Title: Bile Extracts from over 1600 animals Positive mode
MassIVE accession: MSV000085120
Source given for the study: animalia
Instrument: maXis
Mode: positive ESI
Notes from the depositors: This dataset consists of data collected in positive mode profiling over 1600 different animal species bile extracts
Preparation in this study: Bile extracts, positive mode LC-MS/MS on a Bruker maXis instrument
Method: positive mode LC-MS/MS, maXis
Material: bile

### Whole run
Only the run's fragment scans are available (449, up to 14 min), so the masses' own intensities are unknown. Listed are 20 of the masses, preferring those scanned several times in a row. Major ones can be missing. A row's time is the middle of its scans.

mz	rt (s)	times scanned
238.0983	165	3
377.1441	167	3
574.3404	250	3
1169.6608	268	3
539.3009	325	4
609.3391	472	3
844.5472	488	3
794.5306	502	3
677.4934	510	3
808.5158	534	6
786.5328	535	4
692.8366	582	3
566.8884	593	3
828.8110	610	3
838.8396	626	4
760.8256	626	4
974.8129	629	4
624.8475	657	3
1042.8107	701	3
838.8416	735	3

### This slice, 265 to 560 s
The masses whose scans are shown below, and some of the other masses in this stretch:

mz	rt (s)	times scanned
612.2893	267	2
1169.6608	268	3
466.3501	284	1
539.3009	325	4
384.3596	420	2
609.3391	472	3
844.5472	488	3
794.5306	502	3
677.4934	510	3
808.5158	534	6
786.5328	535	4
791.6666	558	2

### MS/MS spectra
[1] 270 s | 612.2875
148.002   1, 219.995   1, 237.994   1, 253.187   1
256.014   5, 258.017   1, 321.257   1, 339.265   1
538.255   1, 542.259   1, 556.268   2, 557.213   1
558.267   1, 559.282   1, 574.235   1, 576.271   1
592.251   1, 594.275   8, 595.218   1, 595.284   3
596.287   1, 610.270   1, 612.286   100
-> Ion C35H42F3NO3P+; neutral C35H41F3NO3P, RDBE 15; structure open.

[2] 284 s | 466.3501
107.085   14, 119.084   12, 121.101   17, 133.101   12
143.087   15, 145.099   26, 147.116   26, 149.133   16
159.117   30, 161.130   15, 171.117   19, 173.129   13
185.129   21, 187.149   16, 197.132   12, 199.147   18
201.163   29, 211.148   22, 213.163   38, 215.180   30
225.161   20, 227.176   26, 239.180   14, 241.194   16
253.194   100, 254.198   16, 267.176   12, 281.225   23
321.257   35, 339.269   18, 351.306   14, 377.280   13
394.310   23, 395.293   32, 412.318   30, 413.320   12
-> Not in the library, but it fragments like Varanic acid (CC(CCC(O)C(C)C(=O)O)C1CCC2C3C(O)CC4CC(O)CCC4(C)C3CC(O)C12C) offset by -0.9840 = +HN -O. Likely C27H47NO5, observed as [M+H]+. Most simply O replaced by NH (such as acid to amide), position undetermined. The scaffold is a hypothesis.
Assigned peaks: 107.085 C8H11+; 119.084 C9H11+; 121.101 C9H13+; 133.101 C10H13+; 143.087 C11H11+; 145.099 C11H13+; 147.116 C11H15+; 149.133 C11H17+; 159.117 C12H15+; 171.117 C13H15+; 187.149 C14H19+; 199.147 C15H19+; 201.163 C15H21+; 211.148 C16H19+; 213.163 C16H21+; 215.180 C16H23+; 225.161 C17H21+; 227.176 C17H23+; 239.180 C18H23+; 241.194 C18H25+; 253.194 C19H25+; 321.257 C24H33+; 339.269 C24H35O+; 351.306 C26H39+; 394.310 C27H40NO+; 395.293 C27H39O2+; 412.318 C27H42NO2+ (loss of 3 H2O)

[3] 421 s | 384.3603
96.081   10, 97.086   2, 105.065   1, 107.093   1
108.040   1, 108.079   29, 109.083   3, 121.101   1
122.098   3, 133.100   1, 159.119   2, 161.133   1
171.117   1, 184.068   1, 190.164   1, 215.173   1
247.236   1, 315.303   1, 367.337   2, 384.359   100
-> C27H46N+; most likely C27H45N as [M+H]+. No structure assigned. (p = 0.91). Class: Steroids and steroid derivatives.
Possible structures for C27H45N [M+H]+ (probability): CC(C)CCCC(C)C1CCC2C3CCC4=CC(=N)CCC4(C)C3CCC12C (in silico) 0.16; other 0.84
Assigned peaks: 96.081 C6H10N+; 108.079 C7H10N+; 122.098 C8H12N+; 133.100 C10H13+; 161.133 C12H17+; 171.117 C13H15+; 315.303 C23H39+ (loss of C4H7N); 367.337 C27H43+ (loss of NH3); 384.359 C27H46N+ (precursor)

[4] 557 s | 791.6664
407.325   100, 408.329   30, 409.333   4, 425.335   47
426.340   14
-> Ion formula C54H88NaO2+; adduct and structure open. (p = 0.97). Class: Steroids and steroid derivatives.
Assigned peaks: 407.325 C27H44NaO+; 425.335 C27H46NaO2+

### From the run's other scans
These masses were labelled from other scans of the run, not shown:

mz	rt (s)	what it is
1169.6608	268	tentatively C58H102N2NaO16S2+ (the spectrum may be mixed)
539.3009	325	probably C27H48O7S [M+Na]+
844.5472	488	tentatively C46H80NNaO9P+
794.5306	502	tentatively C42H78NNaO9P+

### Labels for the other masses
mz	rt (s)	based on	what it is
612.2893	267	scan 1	C35H42F3NO3P+
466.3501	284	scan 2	probably C27H47NO5 [M+H]+
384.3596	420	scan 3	probably C27H45N [M+H]+
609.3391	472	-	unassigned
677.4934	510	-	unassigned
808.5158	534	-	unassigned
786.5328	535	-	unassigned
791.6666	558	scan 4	C54H88NaO2+